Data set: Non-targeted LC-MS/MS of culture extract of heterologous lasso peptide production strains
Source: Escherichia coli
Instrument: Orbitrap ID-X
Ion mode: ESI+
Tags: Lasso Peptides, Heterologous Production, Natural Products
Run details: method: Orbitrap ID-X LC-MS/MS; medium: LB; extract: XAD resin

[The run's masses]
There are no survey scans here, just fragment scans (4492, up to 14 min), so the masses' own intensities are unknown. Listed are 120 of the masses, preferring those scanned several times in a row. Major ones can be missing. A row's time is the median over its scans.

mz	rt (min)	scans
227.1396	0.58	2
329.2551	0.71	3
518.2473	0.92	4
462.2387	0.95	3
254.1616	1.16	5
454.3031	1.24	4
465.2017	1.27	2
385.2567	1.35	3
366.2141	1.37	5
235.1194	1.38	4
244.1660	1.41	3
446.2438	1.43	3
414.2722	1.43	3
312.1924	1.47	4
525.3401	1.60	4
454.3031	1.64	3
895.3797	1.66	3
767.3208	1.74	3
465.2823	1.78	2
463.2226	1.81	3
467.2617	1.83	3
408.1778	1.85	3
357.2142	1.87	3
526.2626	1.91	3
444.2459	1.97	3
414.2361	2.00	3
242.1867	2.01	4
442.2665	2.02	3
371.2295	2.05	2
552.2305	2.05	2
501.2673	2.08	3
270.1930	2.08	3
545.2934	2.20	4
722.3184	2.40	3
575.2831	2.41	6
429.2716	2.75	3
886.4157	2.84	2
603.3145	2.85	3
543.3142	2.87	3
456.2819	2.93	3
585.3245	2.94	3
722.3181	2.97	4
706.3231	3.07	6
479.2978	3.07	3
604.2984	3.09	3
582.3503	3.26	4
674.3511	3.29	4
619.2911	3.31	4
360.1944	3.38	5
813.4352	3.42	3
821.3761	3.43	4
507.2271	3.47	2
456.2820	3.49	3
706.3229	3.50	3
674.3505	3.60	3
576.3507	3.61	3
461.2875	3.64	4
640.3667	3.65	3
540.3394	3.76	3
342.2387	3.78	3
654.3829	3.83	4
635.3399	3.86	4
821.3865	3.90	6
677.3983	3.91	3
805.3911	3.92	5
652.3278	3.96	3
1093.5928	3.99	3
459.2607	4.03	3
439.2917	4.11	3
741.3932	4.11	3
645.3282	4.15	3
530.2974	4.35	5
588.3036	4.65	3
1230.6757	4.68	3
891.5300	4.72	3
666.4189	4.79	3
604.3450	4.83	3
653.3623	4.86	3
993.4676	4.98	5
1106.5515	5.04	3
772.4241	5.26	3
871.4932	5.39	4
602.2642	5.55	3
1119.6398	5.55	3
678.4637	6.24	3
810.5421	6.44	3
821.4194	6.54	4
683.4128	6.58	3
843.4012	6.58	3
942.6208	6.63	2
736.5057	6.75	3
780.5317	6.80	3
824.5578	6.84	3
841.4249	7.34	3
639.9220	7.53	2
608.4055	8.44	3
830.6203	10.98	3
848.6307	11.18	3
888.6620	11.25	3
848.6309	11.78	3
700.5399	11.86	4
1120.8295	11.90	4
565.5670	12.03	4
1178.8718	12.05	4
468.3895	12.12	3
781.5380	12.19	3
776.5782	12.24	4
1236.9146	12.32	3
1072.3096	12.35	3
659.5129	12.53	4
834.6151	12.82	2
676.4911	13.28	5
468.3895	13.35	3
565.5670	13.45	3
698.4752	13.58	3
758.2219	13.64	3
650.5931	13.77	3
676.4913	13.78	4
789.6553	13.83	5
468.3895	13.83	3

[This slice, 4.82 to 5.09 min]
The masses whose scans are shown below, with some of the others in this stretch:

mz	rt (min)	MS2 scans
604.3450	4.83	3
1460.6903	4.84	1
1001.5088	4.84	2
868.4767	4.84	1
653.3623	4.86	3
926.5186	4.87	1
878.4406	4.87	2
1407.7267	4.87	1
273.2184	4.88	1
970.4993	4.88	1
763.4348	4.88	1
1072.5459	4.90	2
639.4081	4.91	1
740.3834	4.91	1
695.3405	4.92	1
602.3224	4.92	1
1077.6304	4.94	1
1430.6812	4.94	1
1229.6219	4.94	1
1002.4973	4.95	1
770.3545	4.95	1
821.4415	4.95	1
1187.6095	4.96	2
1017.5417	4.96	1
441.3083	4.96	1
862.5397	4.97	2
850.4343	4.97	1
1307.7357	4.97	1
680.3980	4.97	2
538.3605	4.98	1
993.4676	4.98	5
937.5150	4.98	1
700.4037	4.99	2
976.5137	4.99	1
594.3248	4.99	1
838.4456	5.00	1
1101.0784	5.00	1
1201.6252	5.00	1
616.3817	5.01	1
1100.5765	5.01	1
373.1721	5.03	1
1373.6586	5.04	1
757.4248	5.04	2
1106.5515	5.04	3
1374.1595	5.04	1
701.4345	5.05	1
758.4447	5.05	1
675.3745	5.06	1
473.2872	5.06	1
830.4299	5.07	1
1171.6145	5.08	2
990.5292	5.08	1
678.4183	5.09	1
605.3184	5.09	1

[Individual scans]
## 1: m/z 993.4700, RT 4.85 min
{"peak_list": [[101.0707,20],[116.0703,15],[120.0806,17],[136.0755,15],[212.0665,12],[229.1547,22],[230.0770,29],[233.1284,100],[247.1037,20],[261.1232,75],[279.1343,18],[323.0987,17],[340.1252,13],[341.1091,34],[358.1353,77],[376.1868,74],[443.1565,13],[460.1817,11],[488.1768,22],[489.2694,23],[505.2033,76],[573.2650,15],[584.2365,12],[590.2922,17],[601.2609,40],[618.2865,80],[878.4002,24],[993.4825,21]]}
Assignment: Likely formula C47H64N10O14 ([M+H]+, ion C47H65N10O14+).
Fragment ions:
- 261.1232 C14H17N2O3+
- 247.1037 C8H15N4O5+
- 233.1284 C13H17N2O2+
- 230.0770 C8H12N3O5+
- 229.1547 C11H21N2O3+
- 212.0665 C8H10N3O4+
- 136.0755 C8H10NO+
- 120.0806 C8H10N+
- 116.0703 C5H10NO2+
- 101.0707 C4H9N2O+

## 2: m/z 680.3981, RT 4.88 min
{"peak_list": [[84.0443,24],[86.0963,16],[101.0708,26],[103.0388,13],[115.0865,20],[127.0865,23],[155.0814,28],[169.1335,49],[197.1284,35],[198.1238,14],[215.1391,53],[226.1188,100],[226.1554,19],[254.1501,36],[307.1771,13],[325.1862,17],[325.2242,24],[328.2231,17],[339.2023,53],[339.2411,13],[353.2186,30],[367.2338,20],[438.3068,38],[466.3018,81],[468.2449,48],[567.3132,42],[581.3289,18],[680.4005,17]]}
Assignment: Likely formula C32H53N7O9 ([M+H]+, ion C32H54N7O9+).
Fragment ions:
- 680.4005 precursor
- 581.3289 C27H45N6O8+ (C5H9NO lost)
- 567.3132 C26H43N6O8+ (C6H11NO lost)
- 468.2449 C21H34N5O7+
- 353.2186 C17H29N4O4+
- 325.2242 C16H29N4O3+
- 307.1771 C15H23N4O3+
- 254.1501 C12H20N3O3+
- 226.1554 C11H20N3O2+
- 226.1188 C10H16N3O3+
- 215.1391 C10H19N2O3+
- 198.1238 C9H16N3O2+
- 197.1284 C10H17N2O2+
- 169.1335 C9H17N2O+
- 155.0814 C7H11N2O2+
- 127.0865 C6H11N2O+
- 115.0865 C5H11N2O+
- 103.0388 C4H7O3+
- 101.0708 C4H9N2O+
- 86.0963 C5H12N+
- 84.0443 C4H6NO+

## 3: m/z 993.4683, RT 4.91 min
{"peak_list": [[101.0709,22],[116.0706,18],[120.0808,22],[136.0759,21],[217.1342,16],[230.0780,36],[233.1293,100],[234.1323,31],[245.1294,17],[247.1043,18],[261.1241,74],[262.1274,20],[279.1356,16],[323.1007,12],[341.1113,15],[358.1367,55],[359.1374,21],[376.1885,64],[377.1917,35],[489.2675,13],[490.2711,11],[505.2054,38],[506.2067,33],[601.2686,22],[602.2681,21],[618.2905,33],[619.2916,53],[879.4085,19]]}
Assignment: Best ion formula, uncertain: C47H65N10O14+.
Fragment ions:
- 879.4085 C42H57N9O12+•
- 279.1356 C15H15N6+
- 261.1241 C14H17N2O3+
- 245.1294 C14H17N2O2+
- 233.1293 C13H17N2O2+
- 217.1342 C13H17N2O+
- 136.0759 C8H10NO+
- 120.0808 C8H10N+
- 116.0706 C5H10NO2+
- 101.0709 C4H9N2O+

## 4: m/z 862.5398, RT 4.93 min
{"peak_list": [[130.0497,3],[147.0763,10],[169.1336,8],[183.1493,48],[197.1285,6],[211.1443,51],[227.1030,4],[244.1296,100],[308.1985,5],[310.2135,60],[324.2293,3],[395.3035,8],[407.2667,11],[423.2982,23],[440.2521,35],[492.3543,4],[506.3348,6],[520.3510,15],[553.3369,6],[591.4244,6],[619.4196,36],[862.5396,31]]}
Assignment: By mass alone: 169.1336 C9H17N2O+, 147.0763 C5H11N2O3+.

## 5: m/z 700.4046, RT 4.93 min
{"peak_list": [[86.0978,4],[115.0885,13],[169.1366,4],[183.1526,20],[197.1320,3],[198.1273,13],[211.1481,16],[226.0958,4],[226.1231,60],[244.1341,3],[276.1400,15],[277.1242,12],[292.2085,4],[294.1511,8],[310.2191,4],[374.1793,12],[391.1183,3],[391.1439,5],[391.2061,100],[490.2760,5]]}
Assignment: Best ion formula, uncertain: C35H54N7O8+. This spectrum alone may not be enough to confirm it.
Fragment ions:
- 374.1793 C13H24N7O6+
- 310.2191 C10H28N7O4+
- 294.1511 C8H20N7O5+
- 226.1231 C15H16NO+
- 211.1481 C16H19+
- 198.1273 C14H16N+

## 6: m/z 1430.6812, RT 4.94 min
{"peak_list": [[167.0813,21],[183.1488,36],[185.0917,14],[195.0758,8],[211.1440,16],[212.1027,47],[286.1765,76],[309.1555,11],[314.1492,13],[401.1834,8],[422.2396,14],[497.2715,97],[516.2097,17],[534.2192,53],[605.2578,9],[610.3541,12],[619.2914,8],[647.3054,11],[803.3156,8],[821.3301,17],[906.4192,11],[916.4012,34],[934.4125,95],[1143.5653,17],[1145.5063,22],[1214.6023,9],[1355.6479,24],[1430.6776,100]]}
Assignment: Neutral losses: C2H5NO2 to 1355.6479. By mass alone: 167.0813 C8H11N2O2+.

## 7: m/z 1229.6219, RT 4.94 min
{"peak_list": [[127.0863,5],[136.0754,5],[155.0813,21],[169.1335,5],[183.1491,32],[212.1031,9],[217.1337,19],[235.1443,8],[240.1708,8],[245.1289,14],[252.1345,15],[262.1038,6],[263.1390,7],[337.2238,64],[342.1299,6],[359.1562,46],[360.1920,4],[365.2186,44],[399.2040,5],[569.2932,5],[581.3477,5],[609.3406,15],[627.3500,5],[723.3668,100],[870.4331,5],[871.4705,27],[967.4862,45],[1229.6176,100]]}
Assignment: Best ion formula, uncertain: C60H85N12O16+.
Fragment ions:
- 1229.6176 precursor
- 337.2238 C17H29N4O3+
- 263.1390 C14H19N2O3+
- 252.1345 C12H18N3O3+
- 245.1289 C14H17N2O2+
- 240.1708 C12H22N3O2+
- 235.1443 C13H19N2O2+
- 217.1337 C13H17N2O+
- 212.1031 C9H14N3O3+
- 183.1491 C10H19N2O+
- 169.1335 C9H17N2O+
- 155.0813 C7H11N2O2+
- 136.0754 C8H10NO+
- 127.0863 C6H11N2O+

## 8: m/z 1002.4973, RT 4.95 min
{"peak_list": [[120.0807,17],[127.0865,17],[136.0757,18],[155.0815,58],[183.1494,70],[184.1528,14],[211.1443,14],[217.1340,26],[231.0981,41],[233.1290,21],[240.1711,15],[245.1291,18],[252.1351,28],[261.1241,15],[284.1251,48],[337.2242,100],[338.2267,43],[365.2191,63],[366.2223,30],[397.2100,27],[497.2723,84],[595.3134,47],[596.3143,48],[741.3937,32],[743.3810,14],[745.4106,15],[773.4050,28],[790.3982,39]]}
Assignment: By mass alone: 155.0815 C7H11N2O2+, 136.0757 C8H10NO+, 127.0865 C6H11N2O+, 120.0807 C8H10N+. Often a marker: 136.0757 (tyrosine immonium), 120.0807 (phenylalanine immonium); isomers are possible.

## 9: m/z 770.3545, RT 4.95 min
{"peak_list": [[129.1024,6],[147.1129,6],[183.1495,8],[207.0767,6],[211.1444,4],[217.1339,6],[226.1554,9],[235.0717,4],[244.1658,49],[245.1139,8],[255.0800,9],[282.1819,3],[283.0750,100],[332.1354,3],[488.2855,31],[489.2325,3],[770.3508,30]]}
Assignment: By mass alone: 147.1129 C6H15N2O2+, 129.1024 C6H13N2O+.

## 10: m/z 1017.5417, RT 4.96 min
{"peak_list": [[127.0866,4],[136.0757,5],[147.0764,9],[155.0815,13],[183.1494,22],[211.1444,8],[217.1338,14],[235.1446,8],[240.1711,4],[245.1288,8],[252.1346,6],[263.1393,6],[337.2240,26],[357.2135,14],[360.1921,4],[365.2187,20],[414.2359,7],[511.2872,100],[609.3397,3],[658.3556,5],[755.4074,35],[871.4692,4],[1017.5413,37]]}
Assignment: By mass alone: 155.0815 C7H11N2O2+, 147.0764 C5H11N2O3+.

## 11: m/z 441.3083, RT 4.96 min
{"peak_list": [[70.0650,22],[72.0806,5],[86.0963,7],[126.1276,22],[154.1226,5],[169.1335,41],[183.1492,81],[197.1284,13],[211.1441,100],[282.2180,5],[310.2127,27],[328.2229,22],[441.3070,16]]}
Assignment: Likely formula C22H40N4O5 ([M+H]+, ion C22H41N4O5+).
Fragment ions:
- 441.3070 precursor
- 328.2229 C16H30N3O4+ (C6H11NO lost)
- 310.2127 C16H28N3O3+ (C6H13NO2 lost)
- 282.2180 C15H28N3O2+ (C7H13NO3 lost)
- 211.1441 C11H19N2O2+
- 197.1284 C10H17N2O2+
- 183.1492 C10H19N2O+
- 169.1335 C9H17N2O+
- 154.1226 C9H16NO+
- 126.1276 C8H16N+
- 86.0963 C5H12N+
- 72.0806 C4H10N+
- 70.0650 C4H8N+

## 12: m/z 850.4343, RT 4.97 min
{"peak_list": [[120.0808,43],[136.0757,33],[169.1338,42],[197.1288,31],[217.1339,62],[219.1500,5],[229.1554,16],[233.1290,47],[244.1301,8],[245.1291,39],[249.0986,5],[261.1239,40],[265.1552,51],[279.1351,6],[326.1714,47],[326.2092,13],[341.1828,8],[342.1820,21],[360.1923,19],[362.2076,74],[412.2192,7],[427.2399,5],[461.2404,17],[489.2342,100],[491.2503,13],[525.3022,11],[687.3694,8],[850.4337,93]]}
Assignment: By mass alone: 169.1338 C9H17N2O+, 136.0757 C8H10NO+, 120.0808 C8H10N+. Often a marker: 136.0757 (tyrosine immonium), 120.0808 (phenylalanine immonium); isomers are possible.

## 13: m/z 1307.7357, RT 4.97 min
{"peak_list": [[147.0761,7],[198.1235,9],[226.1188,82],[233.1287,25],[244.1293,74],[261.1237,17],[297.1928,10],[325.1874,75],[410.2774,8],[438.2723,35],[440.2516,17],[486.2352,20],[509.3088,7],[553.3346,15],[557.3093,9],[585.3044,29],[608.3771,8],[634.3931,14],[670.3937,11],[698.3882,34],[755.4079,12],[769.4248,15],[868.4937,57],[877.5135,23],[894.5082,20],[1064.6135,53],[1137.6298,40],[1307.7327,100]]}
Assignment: By mass alone: 147.0761 C5H11N2O3+.

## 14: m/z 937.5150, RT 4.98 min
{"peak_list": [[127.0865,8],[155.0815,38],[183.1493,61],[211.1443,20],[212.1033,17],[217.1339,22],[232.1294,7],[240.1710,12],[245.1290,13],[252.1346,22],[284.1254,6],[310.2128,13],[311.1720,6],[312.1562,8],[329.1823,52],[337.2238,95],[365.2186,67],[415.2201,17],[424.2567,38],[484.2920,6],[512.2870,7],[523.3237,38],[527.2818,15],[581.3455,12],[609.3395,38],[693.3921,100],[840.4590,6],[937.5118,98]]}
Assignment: By mass alone: 155.0815 C7H11N2O2+, 127.0865 C6H11N2O+.

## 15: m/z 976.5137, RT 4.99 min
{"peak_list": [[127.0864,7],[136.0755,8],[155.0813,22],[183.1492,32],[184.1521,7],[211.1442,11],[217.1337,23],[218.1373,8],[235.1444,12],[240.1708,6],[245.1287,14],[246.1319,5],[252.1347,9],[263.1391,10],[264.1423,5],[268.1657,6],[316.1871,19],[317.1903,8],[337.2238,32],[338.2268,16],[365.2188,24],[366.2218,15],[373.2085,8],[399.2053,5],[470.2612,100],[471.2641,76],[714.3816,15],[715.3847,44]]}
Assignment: Likely formula C49H69N9O12 ([M+H]+, ion C49H70N9O12+). A better scan would help confirm this.
Fragment ions:
- 338.2268 C10H28N9O4+
- 337.2238 C17H29N4O3+
- 268.1657 C13H22N3O3+
- 263.1391 C14H19N2O3+
- 252.1347 C12H18N3O3+
- 245.1287 C14H17N2O2+
- 240.1708 C12H22N3O2+
- 235.1444 C13H19N2O2+
- 217.1337 C13H17N2O+
- 211.1442 C11H19N2O2+
- 183.1492 C10H19N2O+
- 155.0813 C7H11N2O2+
- 136.0755 C8H10NO+
- 127.0864 C6H11N2O+

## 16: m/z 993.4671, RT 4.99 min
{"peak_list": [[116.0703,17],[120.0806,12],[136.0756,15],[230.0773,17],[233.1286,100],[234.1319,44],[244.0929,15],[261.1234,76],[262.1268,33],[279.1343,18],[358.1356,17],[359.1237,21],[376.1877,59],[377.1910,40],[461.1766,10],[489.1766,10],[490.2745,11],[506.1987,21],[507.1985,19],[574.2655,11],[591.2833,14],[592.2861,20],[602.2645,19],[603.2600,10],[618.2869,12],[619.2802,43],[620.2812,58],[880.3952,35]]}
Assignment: Best ion formula, uncertain: C47H65N10O14+. A better scan would help confirm this.
Fragment ions:
- 261.1234 C14H17N2O3+
- 244.0929 C9H14N3O5+
- 233.1286 C13H17N2O2+
- 230.0773 C8H12N3O5+
- 136.0756 C8H10NO+
- 120.0806 C8H10N+
- 116.0703 C5H10NO2+

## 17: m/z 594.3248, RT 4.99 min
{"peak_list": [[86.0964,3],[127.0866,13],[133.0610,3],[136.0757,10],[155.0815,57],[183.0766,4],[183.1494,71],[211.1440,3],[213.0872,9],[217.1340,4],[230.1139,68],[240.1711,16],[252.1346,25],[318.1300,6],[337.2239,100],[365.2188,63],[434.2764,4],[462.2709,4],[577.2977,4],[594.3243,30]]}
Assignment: Tentatively CCC(C)C(NC(=O)C1CCCN1C(=O)CNC(=O)C1CCCN1)C(=O)N1CCCC1C(=O)NC(CC(N)=O)C(=O)O or a related isomer (C27H43N7O8, [M+H]+).
Fragment ions:
- 594.3243 precursor
- 577.2977 C27H41N6O8+ (NH3 lost)
- 365.2188 C18H29N4O4+
- 337.2239 C17H29N4O3+
- 252.1346 C12H18N3O3+
- 240.1711 C12H22N3O2+
- 217.1340 C13H17N2O+
- 213.0872 C9H13N2O4+
- 183.1494 C10H19N2O+
- 183.0766 C8H11N2O3+
- 155.0815 C7H11N2O2+
- 136.0757 C8H10NO+
- 127.0866 C6H11N2O+
Candidates for C27H43N7O8 [M+H]+, with the chance of each:
- CCC(C)C(NC(=O)C1CCCN1C(=O)CNC(=O)C1CCCN1)C(=O)N1CCCC1C(=O)NC(CC(N)=O)C(=O)O: 40%
- CC(C)CC(NC(=O)C1CCCN1C(=O)CNC(=O)C1CCCN1)C(=O)N1CCCC1C(=O)NC(CC(N)=O)C(=O)O (in silico): 4%
- other: 56%

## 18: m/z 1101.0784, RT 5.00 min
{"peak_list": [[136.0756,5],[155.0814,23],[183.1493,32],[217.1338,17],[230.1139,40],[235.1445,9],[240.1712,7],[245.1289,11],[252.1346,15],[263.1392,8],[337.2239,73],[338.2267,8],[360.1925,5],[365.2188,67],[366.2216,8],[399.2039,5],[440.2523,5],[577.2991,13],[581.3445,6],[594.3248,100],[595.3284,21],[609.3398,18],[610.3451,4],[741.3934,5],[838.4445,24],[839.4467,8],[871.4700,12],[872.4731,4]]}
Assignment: By mass alone: 155.0814 C7H11N2O2+, 136.0756 C8H10NO+.

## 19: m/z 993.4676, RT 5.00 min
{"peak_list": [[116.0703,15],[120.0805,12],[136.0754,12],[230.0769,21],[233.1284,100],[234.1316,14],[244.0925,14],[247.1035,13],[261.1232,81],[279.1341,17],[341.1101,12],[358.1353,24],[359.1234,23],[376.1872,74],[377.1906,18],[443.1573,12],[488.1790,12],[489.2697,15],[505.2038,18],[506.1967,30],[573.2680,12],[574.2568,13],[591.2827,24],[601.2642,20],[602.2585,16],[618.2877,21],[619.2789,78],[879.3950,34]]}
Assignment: Best ion formula, uncertain: C47H65N10O14+. A better scan would help confirm this.
Fragment ions:
- 359.1234 C18H19N2O6+
- 261.1232 C14H17N2O3+
- 247.1035 C8H15N4O5+
- 244.0925 C9H14N3O5+
- 233.1284 C13H17N2O2+
- 230.0769 C8H12N3O5+
- 136.0754 C8H10NO+
- 120.0805 C8H10N+
- 116.0703 C5H10NO2+

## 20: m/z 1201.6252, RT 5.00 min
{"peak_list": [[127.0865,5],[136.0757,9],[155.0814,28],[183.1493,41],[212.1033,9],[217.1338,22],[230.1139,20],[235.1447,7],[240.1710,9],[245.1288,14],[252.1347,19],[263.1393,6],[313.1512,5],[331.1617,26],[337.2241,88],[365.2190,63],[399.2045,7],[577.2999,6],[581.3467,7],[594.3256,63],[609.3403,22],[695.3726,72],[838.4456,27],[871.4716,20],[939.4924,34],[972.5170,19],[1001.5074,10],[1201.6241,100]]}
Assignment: Tentatively CCC(C)C(NC(=O)C1CCCN1C(=O)CNC(=O)C1CCCN1C(=O)C(Cc1ccccc1)NC(=O)C1CCCN1C(=O)C(N)Cc1ccc(O)cc1)C(=O)N1CCCC1C(=O)NC(CC(N)=O)C(=O)NC(CO)C(=O)NC(CC(C)C)C(=O)O or a related isomer (C59H84N12O15, [M+H]+).
Fragment ions:
- 1201.6241 precursor
- 337.2241 C17H29N4O3+
- 263.1393 C14H19N2O3+
- 252.1347 C12H18N3O3+
- 245.1288 C14H17N2O2+
- 240.1710 C12H22N3O2+
- 235.1447 C13H19N2O2+
- 217.1338 C13H17N2O+
- 212.1033 C9H14N3O3+
- 183.1493 C10H19N2O+
- 155.0814 C7H11N2O2+
- 136.0757 C8H10NO+
- 127.0865 C6H11N2O+

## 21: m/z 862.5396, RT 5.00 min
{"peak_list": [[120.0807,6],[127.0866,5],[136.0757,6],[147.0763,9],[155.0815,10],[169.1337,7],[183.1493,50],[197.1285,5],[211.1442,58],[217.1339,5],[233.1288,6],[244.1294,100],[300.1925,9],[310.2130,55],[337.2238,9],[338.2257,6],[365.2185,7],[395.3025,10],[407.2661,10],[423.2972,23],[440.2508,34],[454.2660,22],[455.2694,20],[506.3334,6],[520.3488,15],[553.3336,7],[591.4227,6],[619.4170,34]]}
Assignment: By mass alone: 169.1337 C9H17N2O+, 155.0815 C7H11N2O2+, 147.0763 C5H11N2O3+, 136.0757 C8H10NO+, 120.0807 C8H10N+.

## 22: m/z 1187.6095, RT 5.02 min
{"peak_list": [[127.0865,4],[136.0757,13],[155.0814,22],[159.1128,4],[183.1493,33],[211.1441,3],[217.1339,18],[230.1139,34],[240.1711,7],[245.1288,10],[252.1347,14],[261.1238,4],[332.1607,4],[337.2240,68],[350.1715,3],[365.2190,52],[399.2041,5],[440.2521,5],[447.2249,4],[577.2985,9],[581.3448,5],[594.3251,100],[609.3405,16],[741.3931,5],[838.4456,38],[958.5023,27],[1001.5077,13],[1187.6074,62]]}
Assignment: Likely formula C58H82N12O15 ([M+H]+, ion C58H83N12O15+). A better scan would help confirm this.
Fragment ions:
- 1187.6074 precursor
- 337.2240 C17H29N4O3+
- 252.1347 C12H18N3O3+
- 245.1288 C14H17N2O2+
- 240.1711 C12H22N3O2+
- 217.1339 C13H17N2O+
- 183.1493 C10H19N2O+
- 159.1128 C7H15N2O2+
- 155.0814 C7H11N2O2+
- 136.0757 C8H10NO+

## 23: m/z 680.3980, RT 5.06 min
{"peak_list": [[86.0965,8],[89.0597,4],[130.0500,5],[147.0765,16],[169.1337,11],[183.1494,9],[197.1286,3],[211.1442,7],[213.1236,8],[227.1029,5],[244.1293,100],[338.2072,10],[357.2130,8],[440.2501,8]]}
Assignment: Likely formula C32H53N7O9 ([M+H]+, ion C32H54N7O9+). A better scan would help confirm this.
Fragment ions:
- 440.2501 C20H34N5O6+
- 338.2072 C17H28N3O4+
- 244.1293 C10H18N3O4+
- 227.1029 C10H15N2O4+
- 213.1236 C10H17N2O3+
- 211.1442 C11H19N2O2+
- 183.1494 C10H19N2O+
- 169.1337 C9H17N2O+
- 147.0765 C5H11N2O3+
- 130.0500 C5H8NO3+
- 86.0965 C5H12N+

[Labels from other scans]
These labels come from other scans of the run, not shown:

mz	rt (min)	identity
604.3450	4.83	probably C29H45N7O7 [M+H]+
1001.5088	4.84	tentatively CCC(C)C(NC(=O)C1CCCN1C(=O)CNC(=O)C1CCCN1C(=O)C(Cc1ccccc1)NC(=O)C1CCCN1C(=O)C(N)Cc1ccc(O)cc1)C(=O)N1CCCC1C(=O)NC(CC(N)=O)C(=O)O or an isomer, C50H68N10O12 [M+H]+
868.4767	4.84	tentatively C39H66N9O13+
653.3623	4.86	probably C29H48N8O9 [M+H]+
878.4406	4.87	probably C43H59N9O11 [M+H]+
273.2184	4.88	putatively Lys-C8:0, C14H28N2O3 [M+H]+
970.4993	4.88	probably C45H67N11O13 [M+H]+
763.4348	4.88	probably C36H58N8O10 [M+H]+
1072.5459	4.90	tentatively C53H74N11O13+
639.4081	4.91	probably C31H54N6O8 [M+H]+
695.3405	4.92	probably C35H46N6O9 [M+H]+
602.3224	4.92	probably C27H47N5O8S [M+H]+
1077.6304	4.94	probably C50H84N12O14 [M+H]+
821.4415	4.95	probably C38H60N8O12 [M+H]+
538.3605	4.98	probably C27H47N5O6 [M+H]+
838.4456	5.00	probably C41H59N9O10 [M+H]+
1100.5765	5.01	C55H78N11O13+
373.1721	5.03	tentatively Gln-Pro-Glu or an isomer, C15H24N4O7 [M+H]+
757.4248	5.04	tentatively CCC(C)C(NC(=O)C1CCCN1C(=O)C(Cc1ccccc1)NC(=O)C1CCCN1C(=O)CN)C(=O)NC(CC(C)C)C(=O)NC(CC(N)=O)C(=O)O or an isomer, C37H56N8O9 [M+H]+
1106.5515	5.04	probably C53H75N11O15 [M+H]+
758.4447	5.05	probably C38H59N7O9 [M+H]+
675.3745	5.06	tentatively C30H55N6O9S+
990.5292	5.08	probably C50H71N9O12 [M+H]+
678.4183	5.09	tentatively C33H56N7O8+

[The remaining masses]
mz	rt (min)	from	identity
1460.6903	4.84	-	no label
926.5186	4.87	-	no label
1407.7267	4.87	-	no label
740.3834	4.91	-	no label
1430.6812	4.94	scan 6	no label
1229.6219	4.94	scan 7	tentatively C60H85N12O16+
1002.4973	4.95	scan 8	no label
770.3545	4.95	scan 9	no label
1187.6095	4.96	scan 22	probably C58H82N12O15 [M+H]+
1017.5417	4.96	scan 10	no label
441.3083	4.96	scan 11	probably C22H40N4O5 [M+H]+
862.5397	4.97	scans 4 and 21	no label
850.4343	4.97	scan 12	no label
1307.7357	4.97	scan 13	no label
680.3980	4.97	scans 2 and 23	probably C32H53N7O9 [M+H]+
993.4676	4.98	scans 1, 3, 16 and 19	probably C47H64N10O14 [M+H]+
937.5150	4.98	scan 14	no label
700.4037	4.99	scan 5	tentatively C35H54N7O8+
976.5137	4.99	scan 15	probably C49H69N9O12 [M+H]+
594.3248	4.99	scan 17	tentatively CCC(C)C(NC(=O)C1CCCN1C(=O)CNC(=O)C1CCCN1)C(=O)N1CCCC1C(=O)NC(CC(N)=O)C(=O)O or an isomer, C27H43N7O8 [M+H]+
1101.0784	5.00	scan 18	no label
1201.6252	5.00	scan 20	tentatively CCC(C)C(NC(=O)C1CCCN1C(=O)CNC(=O)C1CCCN1C(=O)C(Cc1ccccc1)NC(=O)C1CCCN1C(=O)C(N)Cc1ccc(O)cc1)C(=O)N1CCCC1C(=O)NC(CC(N)=O)C(=O)NC(CO)C(=O)NC(CC(C)C)C(=O)O or an isomer, C59H84N12O15 [M+H]+
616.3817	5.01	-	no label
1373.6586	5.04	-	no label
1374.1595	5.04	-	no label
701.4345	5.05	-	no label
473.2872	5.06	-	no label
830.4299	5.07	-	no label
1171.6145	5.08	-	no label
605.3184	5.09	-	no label